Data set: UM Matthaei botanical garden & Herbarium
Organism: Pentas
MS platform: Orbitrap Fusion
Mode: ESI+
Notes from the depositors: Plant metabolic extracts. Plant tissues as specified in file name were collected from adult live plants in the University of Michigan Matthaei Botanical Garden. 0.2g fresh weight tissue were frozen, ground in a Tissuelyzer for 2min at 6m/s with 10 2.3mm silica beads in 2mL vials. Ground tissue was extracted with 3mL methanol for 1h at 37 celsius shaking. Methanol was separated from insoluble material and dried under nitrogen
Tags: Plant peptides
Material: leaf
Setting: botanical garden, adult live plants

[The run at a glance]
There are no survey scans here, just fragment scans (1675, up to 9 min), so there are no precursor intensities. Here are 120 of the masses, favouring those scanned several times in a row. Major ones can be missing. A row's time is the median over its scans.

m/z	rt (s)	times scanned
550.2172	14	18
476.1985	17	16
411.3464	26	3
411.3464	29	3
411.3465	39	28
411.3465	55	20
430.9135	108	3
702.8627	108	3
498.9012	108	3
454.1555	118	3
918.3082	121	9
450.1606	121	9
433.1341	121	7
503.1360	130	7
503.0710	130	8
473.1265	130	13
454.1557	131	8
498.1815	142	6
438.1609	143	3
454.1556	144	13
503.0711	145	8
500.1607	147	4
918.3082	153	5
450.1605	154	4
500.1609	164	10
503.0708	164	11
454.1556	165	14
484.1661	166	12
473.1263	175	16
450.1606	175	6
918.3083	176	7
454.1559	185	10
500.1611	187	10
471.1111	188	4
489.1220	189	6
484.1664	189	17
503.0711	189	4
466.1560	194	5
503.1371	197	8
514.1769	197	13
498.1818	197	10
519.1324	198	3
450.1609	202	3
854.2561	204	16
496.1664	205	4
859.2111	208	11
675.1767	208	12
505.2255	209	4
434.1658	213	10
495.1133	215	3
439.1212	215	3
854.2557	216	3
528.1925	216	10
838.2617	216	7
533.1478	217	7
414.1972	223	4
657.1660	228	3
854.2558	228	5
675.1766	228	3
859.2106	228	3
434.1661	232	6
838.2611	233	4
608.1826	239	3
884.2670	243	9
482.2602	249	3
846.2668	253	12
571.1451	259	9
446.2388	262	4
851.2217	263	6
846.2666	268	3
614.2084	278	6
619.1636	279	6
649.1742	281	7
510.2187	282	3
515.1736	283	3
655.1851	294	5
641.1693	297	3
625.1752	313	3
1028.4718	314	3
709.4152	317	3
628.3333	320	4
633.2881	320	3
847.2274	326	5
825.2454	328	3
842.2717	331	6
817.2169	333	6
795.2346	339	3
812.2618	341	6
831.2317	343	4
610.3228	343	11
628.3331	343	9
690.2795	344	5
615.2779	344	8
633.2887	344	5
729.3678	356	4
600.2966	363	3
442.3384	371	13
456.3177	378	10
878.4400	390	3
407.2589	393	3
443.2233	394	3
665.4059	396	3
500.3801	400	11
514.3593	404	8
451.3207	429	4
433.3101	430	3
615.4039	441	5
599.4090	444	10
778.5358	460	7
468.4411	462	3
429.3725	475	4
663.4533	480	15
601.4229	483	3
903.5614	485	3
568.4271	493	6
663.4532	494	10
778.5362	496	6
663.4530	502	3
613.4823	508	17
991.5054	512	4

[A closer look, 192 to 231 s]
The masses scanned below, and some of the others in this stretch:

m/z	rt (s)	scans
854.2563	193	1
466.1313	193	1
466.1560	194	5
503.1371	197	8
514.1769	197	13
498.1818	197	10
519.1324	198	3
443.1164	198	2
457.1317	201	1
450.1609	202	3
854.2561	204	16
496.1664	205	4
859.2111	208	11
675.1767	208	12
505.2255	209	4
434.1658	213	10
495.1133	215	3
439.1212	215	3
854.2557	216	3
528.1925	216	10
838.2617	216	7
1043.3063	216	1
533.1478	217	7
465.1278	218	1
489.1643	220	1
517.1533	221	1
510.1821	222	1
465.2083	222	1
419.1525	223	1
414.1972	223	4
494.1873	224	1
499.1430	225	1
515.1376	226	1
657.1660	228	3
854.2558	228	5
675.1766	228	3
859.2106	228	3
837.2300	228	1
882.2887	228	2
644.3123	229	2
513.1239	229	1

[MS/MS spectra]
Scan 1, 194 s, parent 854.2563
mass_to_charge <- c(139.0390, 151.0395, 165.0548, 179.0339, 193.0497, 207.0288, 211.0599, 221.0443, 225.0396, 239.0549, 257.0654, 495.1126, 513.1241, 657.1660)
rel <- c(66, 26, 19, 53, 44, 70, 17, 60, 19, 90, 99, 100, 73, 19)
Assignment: Likely formula C34H44O24 ([M+NH4]+, ion C34H48NO24+). Estimated probability 0.98. Class: Organooxygen compounds.
Candidates for C34H44O24 [M+NH4]+, with the chance of each: COC(=O)C1=COC(OC2OC(CO)C(O)C(O)C2O)C2C1C1OC1C2(O)C(O)OC=C1C2OC2C2(O)C(C(=O)OC)=COC(OC3OC(CO)C(O)C(O)C3O)C12 (in silico), p=0.11; something else, p=0.89
Annotated peaks: 139.0390 C7H7O3+; 151.0395 C8H7O3+; 165.0548 C9H9O3+; 179.0339 C9H7O4+; 193.0497 C10H9O4+; 207.0288 C10H7O5+; 211.0599 C10H11O5+; 221.0443 C11H9O5+; 225.0396 C10H9O6+; 239.0549 C11H11O6+; 257.0654 C11H13O7+; 495.1126 C22H23O13+; 513.1241 C22H25O14+; 657.1660 C28H33O18+

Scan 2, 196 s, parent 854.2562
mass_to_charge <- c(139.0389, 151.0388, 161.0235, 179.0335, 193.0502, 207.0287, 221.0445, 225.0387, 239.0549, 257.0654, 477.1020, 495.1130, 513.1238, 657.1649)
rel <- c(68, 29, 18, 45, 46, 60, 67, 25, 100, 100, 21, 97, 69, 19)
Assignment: Likely formula C34H44O24 ([M+NH4]+, ion C34H48NO24+). Estimated probability 0.98. Class: Organooxygen compounds.
Candidates for C34H44O24 [M+NH4]+, with the chance of each: COC(=O)C1=COC(OC2OC(CO)C(O)C(O)C2O)C2C1C1OC1C2(O)C(O)OC=C1C2OC2C2(O)C(C(=O)OC)=COC(OC3OC(CO)C(O)C(O)C3O)C12 (in silico), p=0.11; something else, p=0.89
Annotated peaks: 139.0389 C7H7O3+; 151.0388 C8H7O3+; 161.0235 C9H5O3+; 179.0335 C9H7O4+; 193.0502 C10H9O4+; 207.0287 C10H7O5+; 221.0445 C11H9O5+; 225.0387 C10H9O6+; 239.0549 C11H11O6+; 257.0654 C11H13O7+; 477.1020 C22H21O12+; 495.1130 C22H23O13+; 513.1238 C22H25O14+; 657.1649 C28H33O18+

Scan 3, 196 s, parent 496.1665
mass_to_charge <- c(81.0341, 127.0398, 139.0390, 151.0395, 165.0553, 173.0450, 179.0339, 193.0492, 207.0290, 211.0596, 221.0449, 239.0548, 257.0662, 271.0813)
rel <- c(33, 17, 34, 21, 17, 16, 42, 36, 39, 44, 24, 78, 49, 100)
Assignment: Ion formula C19H30NO14+; adduct and structure open. Estimated probability 1.00.
Annotated peaks: 81.0341 C5H5O+; 127.0398 C6H7O3+; 139.0390 C7H7O3+; 151.0395 C8H7O3+; 165.0553 C9H9O3+; 173.0450 C7H9O5+; 179.0339 C9H7O4+; 193.0492 C10H9O4+; 207.0290 C10H7O5+; 211.0596 C10H11O5+; 221.0449 C11H9O5+; 239.0548 C11H11O6+; 257.0662 C11H13O7+; 271.0813 C12H15O7+

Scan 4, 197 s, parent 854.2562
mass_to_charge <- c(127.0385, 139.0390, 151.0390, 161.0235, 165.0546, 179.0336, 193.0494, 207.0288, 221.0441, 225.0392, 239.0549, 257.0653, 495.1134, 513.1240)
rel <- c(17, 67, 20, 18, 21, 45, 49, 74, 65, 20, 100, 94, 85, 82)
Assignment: Likely formula C34H44O24 ([M+NH4]+, ion C34H48NO24+). Estimated probability 0.98. Class: Organooxygen compounds.
Candidates for C34H44O24 [M+NH4]+, with the chance of each: COC(=O)C1=COC(OC2OC(CO)C(O)C(O)C2O)C2C1C1OC1C2(O)C(O)OC=C1C2OC2C2(O)C(C(=O)OC)=COC(OC3OC(CO)C(O)C(O)C3O)C12 (in silico), p=0.11; something else, p=0.89
Annotated peaks: 127.0385 C6H7O3+; 139.0390 C7H7O3+; 151.0390 C8H7O3+; 161.0235 C9H5O3+; 165.0546 C9H9O3+; 179.0336 C9H7O4+; 193.0494 C10H9O4+; 207.0288 C10H7O5+; 221.0441 C11H9O5+; 225.0392 C10H9O6+; 239.0549 C11H11O6+; 257.0653 C11H13O7+; 495.1134 C22H23O13+; 513.1240 C22H25O14+

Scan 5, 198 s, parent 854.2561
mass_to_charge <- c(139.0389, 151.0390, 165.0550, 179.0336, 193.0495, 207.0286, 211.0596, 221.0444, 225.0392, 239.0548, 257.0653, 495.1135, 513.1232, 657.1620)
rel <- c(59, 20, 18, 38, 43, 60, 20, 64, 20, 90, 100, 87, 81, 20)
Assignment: Ion formula C34H48NO24+; adduct and structure open. Estimated probability 0.98.
Annotated peaks: 139.0389 C7H7O3+; 151.0390 C8H7O3+; 165.0550 C9H9O3+; 179.0336 C9H7O4+; 193.0495 C10H9O4+; 207.0286 C10H7O5+; 211.0596 C10H11O5+; 221.0444 C11H9O5+; 225.0392 C10H9O6+; 239.0548 C11H11O6+; 257.0653 C11H13O7+; 495.1135 C22H23O13+; 513.1232 C22H25O14+; 657.1620 C20H35NO23+•

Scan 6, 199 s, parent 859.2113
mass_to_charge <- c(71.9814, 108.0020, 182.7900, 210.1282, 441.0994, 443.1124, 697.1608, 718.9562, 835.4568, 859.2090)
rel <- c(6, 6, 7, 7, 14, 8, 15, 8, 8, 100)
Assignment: Elutes with scan 1, and together they fit one molecule, C34H44O24, as [M+NH4]+ there and [M+Na]+ here. So this ion is probably C34H44NaO24+.
Annotated peaks: 697.1608 C28H34NaO19+; 859.2090 C34H44NaO24+ precursor

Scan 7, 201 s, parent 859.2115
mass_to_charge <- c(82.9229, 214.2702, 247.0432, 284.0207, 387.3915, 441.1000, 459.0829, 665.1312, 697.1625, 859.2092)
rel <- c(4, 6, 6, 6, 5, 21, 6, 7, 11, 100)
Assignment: Appears at about the same time as scan 1, and the two masses fit one molecule, C34H44O24, as [M+NH4]+ there and [M+Na]+ here. The ion is then C34H44NaO24+.
Annotated peaks: 247.0432 C7H12NaO8+; 441.1000 C17H22NaO12+; 665.1312 C27H30NaO18+; 859.2092 C34H44NaO24+ precursor

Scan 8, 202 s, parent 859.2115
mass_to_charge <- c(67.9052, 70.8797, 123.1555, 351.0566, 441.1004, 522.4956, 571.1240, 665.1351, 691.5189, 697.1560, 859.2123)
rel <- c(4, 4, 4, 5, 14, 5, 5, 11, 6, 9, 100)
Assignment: Comes out with scan 1, and the two masses fit one molecule, C34H44O24, as [M+NH4]+ there and [M+Na]+ here. That would make the ion C34H44NaO24+.
Annotated peaks: 351.0566 C12H15O12+; 441.1004 C17H22NaO12+; 665.1351 C27H30NaO18+; 697.1560 C28H34NaO19+; 859.2123 C34H44NaO24+ precursor

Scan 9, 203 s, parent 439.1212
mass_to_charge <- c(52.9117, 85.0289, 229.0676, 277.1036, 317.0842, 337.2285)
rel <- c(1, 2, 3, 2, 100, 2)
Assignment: Tentatively O=C(OC1OC(COC2OCC(O)C(O)C2O)C(O)C(O)C1O)c1ccccc1 or a related isomer (C18H24O11, [M+Na]+). Estimated probability 0.51. Class: Organooxygen compounds.
Candidates for C18H24O11 [M+Na]+, with the chance of each: O=C(OC1OC(COC2OCC(O)C(O)C2O)C(O)C(O)C1O)c1ccccc1, p=0.34; Paeonicluside, O=Cc1ccccc1OC1OC(COC2OCC(O)C(O)C2O)C(O)C(O)C1O, p=0.09; O=C(OC1OC(COC2OCC(O)(CO)C2O)C(O)C(O)C1O)c1ccccc1 (in silico), p=0.03; something else, p=0.54
Annotated peaks: 317.0842 C11H18NaO9+

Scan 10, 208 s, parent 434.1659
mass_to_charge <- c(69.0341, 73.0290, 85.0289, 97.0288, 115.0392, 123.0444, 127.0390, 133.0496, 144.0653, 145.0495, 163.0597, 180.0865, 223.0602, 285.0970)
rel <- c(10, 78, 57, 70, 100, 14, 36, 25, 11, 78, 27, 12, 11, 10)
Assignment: Elutes with scan 9, and the two masses fit one molecule, C18H24O11, as [M+Na]+ there and [M+NH4]+ here. The ion is then C18H28NO11+.
Candidates for C18H24O11 [M+NH4]+, with the chance of each: O=C(OC1OC(COC2OCC(O)C(O)C2O)C(O)C(O)C1O)c1ccccc1, p=0.49; Paeonicluside, O=Cc1ccccc1OC1OC(COC2OCC(O)C(O)C2O)C(O)C(O)C1O, p=0.07; something else, p=0.44
Annotated peaks: 69.0341 C4H5O+; 73.0290 C3H5O2+; 85.0289 C4H5O2+; 97.0288 C5H5O2+; 115.0392 C5H7O3+; 123.0444 C7H7O2+; 127.0390 C6H7O3+; 133.0496 C5H9O4+; 145.0495 C6H9O4+; 163.0597 C6H11O5+; 180.0865 C6H14NO5+; 223.0602 C11H11O5+; 285.0970 C13H17O7+

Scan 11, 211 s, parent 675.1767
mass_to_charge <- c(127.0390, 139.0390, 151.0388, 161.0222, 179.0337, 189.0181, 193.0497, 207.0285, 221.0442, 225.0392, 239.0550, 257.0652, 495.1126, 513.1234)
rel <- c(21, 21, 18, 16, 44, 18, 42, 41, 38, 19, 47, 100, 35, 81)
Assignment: Tentative composition C28H35O19+. This ion alone may not settle the call. Estimated probability 0.76.
Annotated peaks: 127.0390 C6H7O3+; 139.0390 C7H7O3+; 151.0388 C8H7O3+; 179.0337 C9H7O4+; 193.0497 C10H9O4+; 207.0285 C10H7O5+; 221.0442 C11H9O5+; 225.0392 C10H9O6+; 239.0550 C11H11O6+; 257.0652 C11H13O7+; 495.1126 C22H23O13+; 513.1234 C22H25O14+

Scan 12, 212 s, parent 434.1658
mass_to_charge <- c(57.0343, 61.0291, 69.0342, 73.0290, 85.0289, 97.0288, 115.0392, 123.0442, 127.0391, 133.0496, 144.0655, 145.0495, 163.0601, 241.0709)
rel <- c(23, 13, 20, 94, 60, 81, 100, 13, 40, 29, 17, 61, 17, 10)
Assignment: Comes out with scan 9, and the two masses fit one molecule, C18H24O11, as [M+Na]+ there and [M+NH4]+ here. The ion is then C18H28NO11+.
Candidates for C18H24O11 [M+NH4]+, with the chance of each: O=C(OC1OC(COC2OCC(O)C(O)C2O)C(O)C(O)C1O)c1ccccc1, p=0.49; Paeonicluside, O=Cc1ccccc1OC1OC(COC2OCC(O)C(O)C2O)C(O)C(O)C1O, p=0.07; something else, p=0.44
Annotated peaks: 57.0343 C3H5O+; 61.0291 C2H5O2+; 69.0342 C4H5O+; 73.0290 C3H5O2+; 85.0289 C4H5O2+; 97.0288 C5H5O2+; 115.0392 C5H7O3+; 123.0442 C7H7O2+; 127.0391 C6H7O3+; 133.0496 C5H9O4+; 145.0495 C6H9O4+; 163.0601 C6H11O5+; 241.0709 C11H13O6+

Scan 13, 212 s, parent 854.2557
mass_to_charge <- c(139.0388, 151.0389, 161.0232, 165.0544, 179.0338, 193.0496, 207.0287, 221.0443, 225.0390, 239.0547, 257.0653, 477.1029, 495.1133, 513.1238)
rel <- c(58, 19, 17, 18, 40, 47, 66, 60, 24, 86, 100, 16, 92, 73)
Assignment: Likely formula C34H44O24 ([M+NH4]+, ion C34H48NO24+). Estimated probability 0.98. Class: Organooxygen compounds.
Candidates for C34H44O24 [M+NH4]+, with the chance of each: COC(=O)C1=COC(OC2OC(CO)C(O)C(O)C2O)C2C1C1OC1C2(O)C(O)OC=C1C2OC2C2(O)C(C(=O)OC)=COC(OC3OC(CO)C(O)C(O)C3O)C12 (in silico), p=0.11; something else, p=0.89
Annotated peaks: 139.0388 C7H7O3+; 151.0389 C8H7O3+; 161.0232 C9H5O3+; 165.0544 C9H9O3+; 179.0338 C9H7O4+; 193.0496 C10H9O4+; 207.0287 C10H7O5+; 221.0443 C11H9O5+; 225.0390 C10H9O6+; 239.0547 C11H11O6+; 257.0653 C11H13O7+; 477.1029 C22H21O12+; 495.1133 C22H23O13+; 513.1238 C22H25O14+

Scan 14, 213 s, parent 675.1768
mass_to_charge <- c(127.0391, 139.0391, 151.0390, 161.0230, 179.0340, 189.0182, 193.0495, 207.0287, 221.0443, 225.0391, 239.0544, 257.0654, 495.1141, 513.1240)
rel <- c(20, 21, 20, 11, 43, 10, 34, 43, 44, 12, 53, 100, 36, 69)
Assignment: Tentative composition C28H35O19+. This ion alone may not settle the call. Estimated probability 0.78.
Annotated peaks: 127.0391 C6H7O3+; 139.0391 C7H7O3+; 151.0390 C8H7O3+; 161.0230 C9H5O3+; 179.0340 C9H7O4+; 193.0495 C10H9O4+; 207.0287 C10H7O5+; 221.0443 C11H9O5+; 225.0391 C10H9O6+; 239.0544 C11H11O6+; 257.0654 C11H13O7+; 495.1141 C22H23O13+; 513.1240 C22H25O14+

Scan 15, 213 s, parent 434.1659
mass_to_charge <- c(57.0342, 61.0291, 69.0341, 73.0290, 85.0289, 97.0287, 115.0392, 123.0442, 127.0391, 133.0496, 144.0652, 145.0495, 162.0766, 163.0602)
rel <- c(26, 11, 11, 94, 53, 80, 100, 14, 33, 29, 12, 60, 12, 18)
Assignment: Comes out with scan 9, and together they fit one molecule, C18H24O11, as [M+Na]+ there and [M+NH4]+ here. That would make the ion C18H28NO11+.
Candidates for C18H24O11 [M+NH4]+, with the chance of each: O=C(OC1OC(COC2OCC(O)C(O)C2O)C(O)C(O)C1O)c1ccccc1, p=0.49; Paeonicluside, O=Cc1ccccc1OC1OC(COC2OCC(O)C(O)C2O)C(O)C(O)C1O, p=0.07; something else, p=0.44
Annotated peaks: 57.0342 C3H5O+; 61.0291 C2H5O2+; 69.0341 C4H5O+; 73.0290 C3H5O2+; 85.0289 C4H5O2+; 97.0287 C5H5O2+; 115.0392 C5H7O3+; 123.0442 C7H7O2+; 127.0391 C6H7O3+; 133.0496 C5H9O4+; 145.0495 C6H9O4+; 162.0766 C6H12NO4+; 163.0602 C6H11O5+

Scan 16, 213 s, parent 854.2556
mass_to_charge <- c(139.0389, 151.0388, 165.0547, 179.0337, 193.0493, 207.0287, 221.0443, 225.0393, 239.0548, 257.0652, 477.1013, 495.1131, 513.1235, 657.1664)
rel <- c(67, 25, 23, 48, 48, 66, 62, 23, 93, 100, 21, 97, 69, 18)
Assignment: Likely formula C34H44O24 ([M+NH4]+, ion C34H48NO24+). Estimated probability 0.98. Class: Organooxygen compounds.
Candidates for C34H44O24 [M+NH4]+, with the chance of each: COC(=O)C1=COC(OC2OC(CO)C(O)C(O)C2O)C2C1C1OC1C2(O)C(O)OC=C1C2OC2C2(O)C(C(=O)OC)=COC(OC3OC(CO)C(O)C(O)C3O)C12 (in silico), p=0.11; something else, p=0.89
Annotated peaks: 139.0389 C7H7O3+; 151.0388 C8H7O3+; 165.0547 C9H9O3+; 179.0337 C9H7O4+; 193.0493 C10H9O4+; 207.0287 C10H7O5+; 221.0443 C11H9O5+; 225.0393 C10H9O6+; 239.0548 C11H11O6+; 257.0652 C11H13O7+; 477.1013 C22H21O12+; 495.1131 C22H23O13+; 513.1235 C22H25O14+; 657.1664 C28H33O18+

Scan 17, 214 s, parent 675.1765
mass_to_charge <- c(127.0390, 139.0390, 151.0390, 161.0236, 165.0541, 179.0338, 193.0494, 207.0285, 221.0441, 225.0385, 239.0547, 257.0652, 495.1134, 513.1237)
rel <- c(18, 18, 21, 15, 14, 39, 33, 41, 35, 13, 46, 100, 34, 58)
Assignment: Tentative composition C28H35O19+. This ion alone may not settle the call. Estimated probability 0.77.
Annotated peaks: 127.0390 C6H7O3+; 139.0390 C7H7O3+; 151.0390 C8H7O3+; 161.0236 C9H5O3+; 165.0541 C9H9O3+; 179.0338 C9H7O4+; 193.0494 C10H9O4+; 207.0285 C10H7O5+; 221.0441 C11H9O5+; 239.0547 C11H11O6+; 257.0652 C11H13O7+; 495.1134 C22H23O13+; 513.1237 C22H25O14+

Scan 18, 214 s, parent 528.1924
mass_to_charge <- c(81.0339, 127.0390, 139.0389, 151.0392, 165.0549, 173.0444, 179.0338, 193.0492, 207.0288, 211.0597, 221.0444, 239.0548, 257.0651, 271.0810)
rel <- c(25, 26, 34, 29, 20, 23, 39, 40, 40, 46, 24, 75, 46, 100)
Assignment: Likely formula C20H30O15 ([M+NH4]+, ion C20H34NO15+). Estimated probability 0.99.
Annotated peaks: 81.0339 C5H5O+; 127.0390 C6H7O3+; 139.0389 C7H7O3+; 151.0392 C8H7O3+; 165.0549 C9H9O3+; 173.0444 C7H9O5+; 179.0338 C9H7O4+; 193.0492 C10H9O4+; 207.0288 C10H7O5+; 211.0597 C10H11O5+; 221.0444 C11H9O5+; 239.0548 C11H11O6+; 257.0651 C11H13O7+; 271.0810 C12H15O7+

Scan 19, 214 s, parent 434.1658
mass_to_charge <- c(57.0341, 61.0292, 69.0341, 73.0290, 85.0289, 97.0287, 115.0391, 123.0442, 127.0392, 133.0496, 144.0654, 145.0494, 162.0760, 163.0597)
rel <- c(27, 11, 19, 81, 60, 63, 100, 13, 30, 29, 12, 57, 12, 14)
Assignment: Comes out with scan 9, and together they fit one molecule, C18H24O11, as [M+Na]+ there and [M+NH4]+ here. The ion is then C18H28NO11+.
Candidates for C18H24O11 [M+NH4]+, with the chance of each: O=C(OC1OC(COC2OCC(O)C(O)C2O)C(O)C(O)C1O)c1ccccc1, p=0.49; Paeonicluside, O=Cc1ccccc1OC1OC(COC2OCC(O)C(O)C2O)C(O)C(O)C1O, p=0.07; something else, p=0.44
Annotated peaks: 57.0341 C3H5O+; 61.0292 C2H5O2+; 69.0341 C4H5O+; 73.0290 C3H5O2+; 85.0289 C4H5O2+; 97.0287 C5H5O2+; 115.0391 C5H7O3+; 123.0442 C7H7O2+; 127.0392 C6H7O3+; 133.0496 C5H9O4+; 145.0494 C6H9O4+; 162.0760 C6H12NO4+; 163.0597 C6H11O5+

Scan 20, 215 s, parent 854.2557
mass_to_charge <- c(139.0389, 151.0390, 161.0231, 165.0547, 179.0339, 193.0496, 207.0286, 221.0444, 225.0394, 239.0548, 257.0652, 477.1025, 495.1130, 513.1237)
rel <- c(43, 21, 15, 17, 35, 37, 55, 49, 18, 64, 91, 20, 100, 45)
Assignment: Likely formula C34H44O24 ([M+NH4]+, ion C34H48NO24+). Estimated probability 0.98. Class: Organooxygen compounds.
Candidates for C34H44O24 [M+NH4]+, with the chance of each: COC(=O)C1=COC(OC2OC(CO)C(O)C(O)C2O)C2C1C1OC1C2(O)C(O)OC=C1C2OC2C2(O)C(C(=O)OC)=COC(OC3OC(CO)C(O)C(O)C3O)C12 (in silico), p=0.11; something else, p=0.89
Annotated peaks: 139.0389 C7H7O3+; 151.0390 C8H7O3+; 161.0231 C9H5O3+; 165.0547 C9H9O3+; 179.0339 C9H7O4+; 193.0496 C10H9O4+; 207.0286 C10H7O5+; 221.0444 C11H9O5+; 225.0394 C10H9O6+; 239.0548 C11H11O6+; 257.0652 C11H13O7+; 477.1025 C22H21O12+; 495.1130 C22H23O13+; 513.1237 C22H25O14+

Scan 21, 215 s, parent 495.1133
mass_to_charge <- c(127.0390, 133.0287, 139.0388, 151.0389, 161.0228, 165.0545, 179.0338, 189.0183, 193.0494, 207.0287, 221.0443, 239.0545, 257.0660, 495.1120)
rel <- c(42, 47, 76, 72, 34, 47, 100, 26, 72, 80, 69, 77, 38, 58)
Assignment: Ion formula C22H23O13+; adduct and structure open. Estimated probability 0.95.
Annotated peaks: 127.0390 C6H7O3+; 133.0287 C8H5O2+; 139.0388 C7H7O3+; 151.0389 C8H7O3+; 161.0228 C9H5O3+; 165.0545 C9H9O3+; 179.0338 C9H7O4+; 193.0494 C10H9O4+; 207.0287 C10H7O5+; 221.0443 C11H9O5+; 239.0545 C11H11O6+; 257.0660 C11H13O7+; 495.1120 C22H23O13+ precursor

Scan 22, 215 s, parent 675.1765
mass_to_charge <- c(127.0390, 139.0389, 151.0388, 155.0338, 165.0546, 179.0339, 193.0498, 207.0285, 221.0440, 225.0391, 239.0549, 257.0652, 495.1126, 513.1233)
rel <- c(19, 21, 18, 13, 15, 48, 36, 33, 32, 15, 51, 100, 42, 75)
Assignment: Tentative composition C28H35O19+. This ion alone may not settle the call. Estimated probability 0.78.
Annotated peaks: 127.0390 C6H7O3+; 139.0389 C7H7O3+; 151.0388 C8H7O3+; 155.0338 C7H7O4+; 165.0546 C9H9O3+; 179.0339 C9H7O4+; 193.0498 C10H9O4+; 207.0285 C10H7O5+; 221.0440 C11H9O5+; 225.0391 C10H9O6+; 239.0549 C11H11O6+; 257.0652 C11H13O7+; 495.1126 C22H23O13+; 513.1233 C22H25O14+

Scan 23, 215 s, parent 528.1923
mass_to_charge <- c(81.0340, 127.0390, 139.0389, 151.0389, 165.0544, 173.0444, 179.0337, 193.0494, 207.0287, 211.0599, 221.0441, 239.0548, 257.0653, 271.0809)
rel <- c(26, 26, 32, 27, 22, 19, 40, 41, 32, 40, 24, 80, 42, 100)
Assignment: Likely formula C20H30O15 ([M+NH4]+, ion C20H34NO15+). Estimated probability 0.99.
Annotated peaks: 81.0340 C5H5O+; 127.0390 C6H7O3+; 139.0389 C7H7O3+; 151.0389 C8H7O3+; 165.0544 C9H9O3+; 173.0444 C7H9O5+; 179.0337 C9H7O4+; 193.0494 C10H9O4+; 207.0287 C10H7O5+; 211.0599 C10H11O5+; 221.0441 C11H9O5+; 239.0548 C11H11O6+; 257.0653 C11H13O7+; 271.0809 C12H15O7+

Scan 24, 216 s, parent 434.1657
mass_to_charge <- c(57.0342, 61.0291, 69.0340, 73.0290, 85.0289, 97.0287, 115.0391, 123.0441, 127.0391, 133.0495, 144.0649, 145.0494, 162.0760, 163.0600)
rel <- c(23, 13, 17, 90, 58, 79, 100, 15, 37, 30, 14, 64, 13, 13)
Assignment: This mass peaks at the same time as that of scan 9, and together they fit one molecule, C18H24O11, as [M+Na]+ there and [M+NH4]+ here. The ion is then C18H28NO11+.
Candidates for C18H24O11 [M+NH4]+, with the chance of each: O=C(OC1OC(COC2OCC(O)C(O)C2O)C(O)C(O)C1O)c1ccccc1, p=0.49; Paeonicluside, O=Cc1ccccc1OC1OC(COC2OCC(O)C(O)C2O)C(O)C(O)C1O, p=0.07; something else, p=0.44
Annotated peaks: 57.0342 C3H5O+; 61.0291 C2H5O2+; 69.0340 C4H5O+; 73.0290 C3H5O2+; 85.0289 C4H5O2+; 97.0287 C5H5O2+; 115.0391 C5H7O3+; 123.0441 C7H7O2+; 127.0391 C6H7O3+; 133.0495 C5H9O4+; 145.0494 C6H9O4+; 162.0760 C6H12NO4+; 163.0600 C6H11O5+

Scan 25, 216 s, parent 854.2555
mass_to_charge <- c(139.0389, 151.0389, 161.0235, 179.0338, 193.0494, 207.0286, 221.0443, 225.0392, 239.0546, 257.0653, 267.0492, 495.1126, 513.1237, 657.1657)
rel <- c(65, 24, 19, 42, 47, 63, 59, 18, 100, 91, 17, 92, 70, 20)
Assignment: Likely formula C34H44O24 ([M+NH4]+, ion C34H48NO24+). Estimated probability 0.98.
Candidates for C34H44O24 [M+NH4]+, with the chance of each: COC(=O)C1=COC(OC2OC(CO)C(O)C(O)C2O)C2C1C1OC1C2(O)C(O)OC=C1C2OC2C2(O)C(C(=O)OC)=COC(OC3OC(CO)C(O)C(O)C3O)C12 (in silico), p=0.11; something else, p=0.89
Annotated peaks: 139.0389 C7H7O3+; 151.0389 C8H7O3+; 161.0235 C9H5O3+; 179.0338 C9H7O4+; 193.0494 C10H9O4+; 207.0286 C10H7O5+; 221.0443 C11H9O5+; 225.0392 C10H9O6+; 239.0546 C11H11O6+; 257.0653 C11H13O7+; 267.0492 C12H11O7+; 495.1126 C22H23O13+; 513.1237 C22H25O14+; 657.1657 C28H33O18+

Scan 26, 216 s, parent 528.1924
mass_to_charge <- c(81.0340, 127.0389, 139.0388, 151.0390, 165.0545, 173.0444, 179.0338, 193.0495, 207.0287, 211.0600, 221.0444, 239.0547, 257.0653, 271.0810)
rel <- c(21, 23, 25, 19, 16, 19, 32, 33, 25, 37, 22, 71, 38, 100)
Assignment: Likely formula C20H30O15 ([M+NH4]+, ion C20H34NO15+). Estimated probability 0.99.
Annotated peaks: 81.0340 C5H5O+; 127.0389 C6H7O3+; 139.0388 C7H7O3+; 151.0390 C8H7O3+; 165.0545 C9H9O3+; 173.0444 C7H9O5+; 179.0338 C9H7O4+; 193.0495 C10H9O4+; 207.0287 C10H7O5+; 211.0600 C10H11O5+; 221.0444 C11H9O5+; 239.0547 C11H11O6+; 257.0653 C11H13O7+; 271.0810 C12H15O7+

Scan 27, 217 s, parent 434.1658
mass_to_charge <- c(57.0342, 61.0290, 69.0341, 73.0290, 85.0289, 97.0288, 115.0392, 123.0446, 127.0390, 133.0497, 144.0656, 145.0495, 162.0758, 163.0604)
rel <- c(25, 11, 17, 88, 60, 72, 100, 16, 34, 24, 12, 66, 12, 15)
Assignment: This mass peaks at the same time as that of scan 9, and the two masses fit one molecule, C18H24O11, as [M+Na]+ there and [M+NH4]+ here. That would make the ion C18H28NO11+.
Candidates for C18H24O11 [M+NH4]+, with the chance of each: O=C(OC1OC(COC2OCC(O)C(O)C2O)C(O)C(O)C1O)c1ccccc1, p=0.49; Paeonicluside, O=Cc1ccccc1OC1OC(COC2OCC(O)C(O)C2O)C(O)C(O)C1O, p=0.07; something else, p=0.44
Annotated peaks: 57.0342 C3H5O+; 61.0290 C2H5O2+; 69.0341 C4H5O+; 73.0290 C3H5O2+; 85.0289 C4H5O2+; 97.0288 C5H5O2+; 115.0392 C5H7O3+; 123.0446 C7H7O2+; 127.0390 C6H7O3+; 133.0497 C5H9O4+; 145.0495 C6H9O4+; 162.0758 C6H12NO4+; 163.0604 C6H11O5+

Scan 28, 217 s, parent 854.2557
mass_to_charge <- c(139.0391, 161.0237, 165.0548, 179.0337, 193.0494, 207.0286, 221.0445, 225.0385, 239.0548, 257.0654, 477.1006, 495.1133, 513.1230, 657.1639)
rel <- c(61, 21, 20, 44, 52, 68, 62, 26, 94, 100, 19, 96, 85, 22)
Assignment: Likely formula C34H44O24 ([M+NH4]+, ion C34H48NO24+). Estimated probability 0.98. Class: Organooxygen compounds.
Candidates for C34H44O24 [M+NH4]+, with the chance of each: COC(=O)C1=COC(OC2OC(CO)C(O)C(O)C2O)C2C1C1OC1C2(O)C(O)OC=C1C2OC2C2(O)C(C(=O)OC)=COC(OC3OC(CO)C(O)C(O)C3O)C12 (in silico), p=0.11; something else, p=0.89
Annotated peaks: 139.0391 C7H7O3+; 161.0237 C9H5O3+; 165.0548 C9H9O3+; 179.0337 C9H7O4+; 193.0494 C10H9O4+; 207.0286 C10H7O5+; 221.0445 C11H9O5+; 225.0385 C10H9O6+; 239.0548 C11H11O6+; 257.0654 C11H13O7+; 495.1133 C22H23O13+; 513.1230 C22H25O14+; 657.1639 C28H33O18+

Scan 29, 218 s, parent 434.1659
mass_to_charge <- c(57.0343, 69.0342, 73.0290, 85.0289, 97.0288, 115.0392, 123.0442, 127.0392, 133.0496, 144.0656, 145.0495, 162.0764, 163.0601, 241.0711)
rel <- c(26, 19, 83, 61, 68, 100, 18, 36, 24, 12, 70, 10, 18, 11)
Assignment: This mass peaks at the same time as that of scan 9, and the two masses fit one molecule, C18H24O11, as [M+Na]+ there and [M+NH4]+ here. That would make the ion C18H28NO11+.
Candidates for C18H24O11 [M+NH4]+, with the chance of each: O=C(OC1OC(COC2OCC(O)C(O)C2O)C(O)C(O)C1O)c1ccccc1, p=0.49; Paeonicluside, O=Cc1ccccc1OC1OC(COC2OCC(O)C(O)C2O)C(O)C(O)C1O, p=0.07; something else, p=0.44
Annotated peaks: 57.0343 C3H5O+; 69.0342 C4H5O+; 73.0290 C3H5O2+; 85.0289 C4H5O2+; 97.0288 C5H5O2+; 115.0392 C5H7O3+; 123.0442 C7H7O2+; 127.0392 C6H7O3+; 133.0496 C5H9O4+; 145.0495 C6H9O4+; 162.0764 C6H12NO4+; 163.0601 C6H11O5+; 241.0711 C11H13O6+

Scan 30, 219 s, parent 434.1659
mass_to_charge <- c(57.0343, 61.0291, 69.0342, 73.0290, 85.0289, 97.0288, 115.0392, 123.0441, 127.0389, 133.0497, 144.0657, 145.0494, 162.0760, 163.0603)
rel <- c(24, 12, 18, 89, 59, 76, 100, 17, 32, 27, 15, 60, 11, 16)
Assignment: This mass peaks at the same time as that of scan 9, and together they fit one molecule, C18H24O11, as [M+Na]+ there and [M+NH4]+ here. The ion is then C18H28NO11+.
Candidates for C18H24O11 [M+NH4]+, with the chance of each: O=C(OC1OC(COC2OCC(O)C(O)C2O)C(O)C(O)C1O)c1ccccc1, p=0.49; Paeonicluside, O=Cc1ccccc1OC1OC(COC2OCC(O)C(O)C2O)C(O)C(O)C1O, p=0.07; something else, p=0.44
Annotated peaks: 57.0343 C3H5O+; 61.0291 C2H5O2+; 69.0342 C4H5O+; 73.0290 C3H5O2+; 85.0289 C4H5O2+; 97.0288 C5H5O2+; 115.0392 C5H7O3+; 123.0441 C7H7O2+; 127.0389 C6H7O3+; 133.0497 C5H9O4+; 145.0494 C6H9O4+; 162.0760 C6H12NO4+; 163.0603 C6H11O5+

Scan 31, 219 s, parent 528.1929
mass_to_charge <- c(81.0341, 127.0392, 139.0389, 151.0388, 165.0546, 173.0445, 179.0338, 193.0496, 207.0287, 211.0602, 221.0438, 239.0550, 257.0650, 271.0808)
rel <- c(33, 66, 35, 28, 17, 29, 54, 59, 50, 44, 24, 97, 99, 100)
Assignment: Likely formula C20H30O15 ([M+NH4]+, ion C20H34NO15+). Estimated probability 0.98.
Annotated peaks: 81.0341 C5H5O+; 127.0392 C6H7O3+; 139.0389 C7H7O3+; 151.0388 C8H7O3+; 165.0546 C9H9O3+; 173.0445 C7H9O5+; 179.0338 C9H7O4+; 193.0496 C10H9O4+; 207.0287 C10H7O5+; 211.0602 C10H11O5+; 221.0438 C11H9O5+; 239.0550 C11H11O6+; 257.0650 C11H13O7+; 271.0808 C12H15O7+

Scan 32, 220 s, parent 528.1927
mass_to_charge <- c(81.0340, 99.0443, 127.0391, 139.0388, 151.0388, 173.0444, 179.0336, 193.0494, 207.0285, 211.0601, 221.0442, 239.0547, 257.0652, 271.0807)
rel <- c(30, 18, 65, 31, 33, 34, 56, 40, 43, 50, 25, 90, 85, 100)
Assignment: Likely formula C20H30O15 ([M+NH4]+, ion C20H34NO15+). Estimated probability 0.99.
Annotated peaks: 81.0340 C5H5O+; 99.0443 C5H7O2+; 127.0391 C6H7O3+; 139.0388 C7H7O3+; 151.0388 C8H7O3+; 173.0444 C7H9O5+; 179.0336 C9H7O4+; 193.0494 C10H9O4+; 207.0285 C10H7O5+; 211.0601 C10H11O5+; 221.0442 C11H9O5+; 239.0547 C11H11O6+; 257.0652 C11H13O7+; 271.0807 C12H15O7+

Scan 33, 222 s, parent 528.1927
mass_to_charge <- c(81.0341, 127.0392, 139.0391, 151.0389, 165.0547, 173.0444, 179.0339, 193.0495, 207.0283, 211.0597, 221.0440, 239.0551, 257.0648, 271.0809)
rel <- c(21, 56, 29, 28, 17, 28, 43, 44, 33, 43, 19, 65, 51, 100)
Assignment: Likely formula C20H30O15 ([M+NH4]+, ion C20H34NO15+). Estimated probability 0.99.
Annotated peaks: 81.0341 C5H5O+; 127.0392 C6H7O3+; 139.0391 C7H7O3+; 151.0389 C8H7O3+; 165.0547 C9H9O3+; 173.0444 C7H9O5+; 179.0339 C9H7O4+; 193.0495 C10H9O4+; 207.0283 C10H7O5+; 211.0597 C10H11O5+; 221.0440 C11H9O5+; 239.0551 C11H11O6+; 257.0648 C11H13O7+; 271.0809 C12H15O7+

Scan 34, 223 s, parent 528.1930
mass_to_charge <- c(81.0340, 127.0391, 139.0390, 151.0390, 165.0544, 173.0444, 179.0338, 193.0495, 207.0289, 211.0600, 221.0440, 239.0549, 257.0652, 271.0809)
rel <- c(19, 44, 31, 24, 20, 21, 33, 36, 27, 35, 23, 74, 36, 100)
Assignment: Likely formula C20H30O15 ([M+NH4]+, ion C20H34NO15+). Estimated probability 0.99.
Annotated peaks: 81.0340 C5H5O+; 127.0391 C6H7O3+; 139.0390 C7H7O3+; 151.0390 C8H7O3+; 165.0544 C9H9O3+; 173.0444 C7H9O5+; 179.0338 C9H7O4+; 193.0495 C10H9O4+; 207.0289 C10H7O5+; 211.0600 C10H11O5+; 221.0440 C11H9O5+; 239.0549 C11H11O6+; 257.0652 C11H13O7+; 271.0809 C12H15O7+

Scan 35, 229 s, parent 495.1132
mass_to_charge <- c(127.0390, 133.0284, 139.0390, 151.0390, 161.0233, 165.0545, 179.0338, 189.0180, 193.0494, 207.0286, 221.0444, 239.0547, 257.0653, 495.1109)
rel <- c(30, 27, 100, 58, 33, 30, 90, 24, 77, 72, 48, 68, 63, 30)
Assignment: Ion formula C22H23O13+; adduct and structure open. Estimated probability 0.95.
Annotated peaks: 127.0390 C6H7O3+; 133.0284 C8H5O2+; 139.0390 C7H7O3+; 151.0390 C8H7O3+; 161.0233 C9H5O3+; 165.0545 C9H9O3+; 179.0338 C9H7O4+; 193.0494 C10H9O4+; 207.0286 C10H7O5+; 221.0444 C11H9O5+; 239.0547 C11H11O6+; 257.0653 C11H13O7+; 495.1109 C22H23O13+ precursor

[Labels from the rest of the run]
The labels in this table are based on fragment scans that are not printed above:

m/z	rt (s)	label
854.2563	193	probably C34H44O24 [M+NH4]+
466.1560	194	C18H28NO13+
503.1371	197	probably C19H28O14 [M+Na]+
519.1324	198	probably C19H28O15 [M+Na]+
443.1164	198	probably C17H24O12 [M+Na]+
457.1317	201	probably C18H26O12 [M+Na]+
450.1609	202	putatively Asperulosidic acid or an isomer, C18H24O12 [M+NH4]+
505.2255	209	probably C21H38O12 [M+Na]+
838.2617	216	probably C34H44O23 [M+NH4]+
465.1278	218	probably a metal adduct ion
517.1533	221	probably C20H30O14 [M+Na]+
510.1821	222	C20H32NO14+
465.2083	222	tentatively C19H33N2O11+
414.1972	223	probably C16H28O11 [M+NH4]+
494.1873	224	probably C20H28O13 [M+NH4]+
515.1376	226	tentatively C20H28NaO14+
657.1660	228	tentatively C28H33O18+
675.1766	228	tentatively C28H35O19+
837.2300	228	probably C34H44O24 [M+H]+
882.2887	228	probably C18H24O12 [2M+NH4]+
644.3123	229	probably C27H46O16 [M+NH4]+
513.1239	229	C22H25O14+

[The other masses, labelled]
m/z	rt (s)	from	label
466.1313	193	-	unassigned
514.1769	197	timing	probably [M+NH4]+ of the molecule that gives 519.1324 (C19H28O15)
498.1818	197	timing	probably [M+NH4]+ of the molecule that gives 503.1371 (C19H28O14)
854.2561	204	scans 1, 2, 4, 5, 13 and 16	probably C34H44O24 [M+NH4]+
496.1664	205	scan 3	C19H30NO14+
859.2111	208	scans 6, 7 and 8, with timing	probably [M+Na]+ of the molecule that gives 854.2561 (C34H44O24)
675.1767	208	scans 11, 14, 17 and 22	tentatively C28H35O19+
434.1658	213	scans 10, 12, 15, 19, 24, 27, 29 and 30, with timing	probably [M+NH4]+ of the molecule that gives 439.1212 (C18H24O11)
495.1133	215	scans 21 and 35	C22H23O13+
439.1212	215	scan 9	tentatively O=C(OC1OC(COC2OCC(O)C(O)C2O)C(O)C(O)C1O)c1ccccc1 or an isomer, C18H24O11 [M+Na]+
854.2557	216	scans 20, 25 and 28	probably C34H44O24 [M+NH4]+
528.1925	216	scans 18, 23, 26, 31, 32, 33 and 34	probably C20H30O15 [M+NH4]+
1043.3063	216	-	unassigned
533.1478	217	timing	probably [M+Na]+ of the molecule that gives 528.1925 (C20H30O15)
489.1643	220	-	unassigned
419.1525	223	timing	probably [M+Na]+ of the molecule that gives 414.1972 (C16H28O11)
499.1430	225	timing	probably [M+Na]+ of the molecule that gives 494.1873 (C20H28O13)
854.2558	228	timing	probably [M+NH4]+ of the molecule that gives 837.2300 (C34H44O24)
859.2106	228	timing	probably [M+Na]+ of the molecule that gives 837.2300 (C34H44O24)

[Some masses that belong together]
- At 197 s, 2 masses probably come from one molecule, C19H28O14: 503.1371 [M+Na]+ and 498.1818 [M+NH4]+.
- At 198 s, 2 masses probably come from one molecule, C19H28O15: 519.1324 [M+Na]+ and 514.1769 [M+NH4]+.
- At 204 s, 2 masses probably come from one molecule, C34H44O24: 854.2561 [M+NH4]+ and 859.2111 [M+Na]+.
- At 215 s, 2 masses probably come from one molecule, tentatively O=C(OC1OC(COC2OCC(O)C(O)C2O)C(O)C(O)C1O)c1ccccc1 or an isomer (C18H24O11): 439.1212 [M+Na]+ and 434.1658 [M+NH4]+.
- At 216 s, 2 masses probably come from one molecule, C20H30O15: 528.1925 [M+NH4]+ and 533.1478 [M+Na]+.
- At 223 s, 2 masses probably come from one molecule, C16H28O11: 414.1972 [M+NH4]+ and 419.1525 [M+Na]+.
- At 224 s, 2 masses probably come from one molecule, C20H28O13: 494.1873 [M+NH4]+ and 499.1430 [M+Na]+.
- At 228 s, 3 masses probably come from one molecule, C34H44O24: 837.2300 [M+H]+, 859.2106 [M+Na]+ and 854.2558 [M+NH4]+.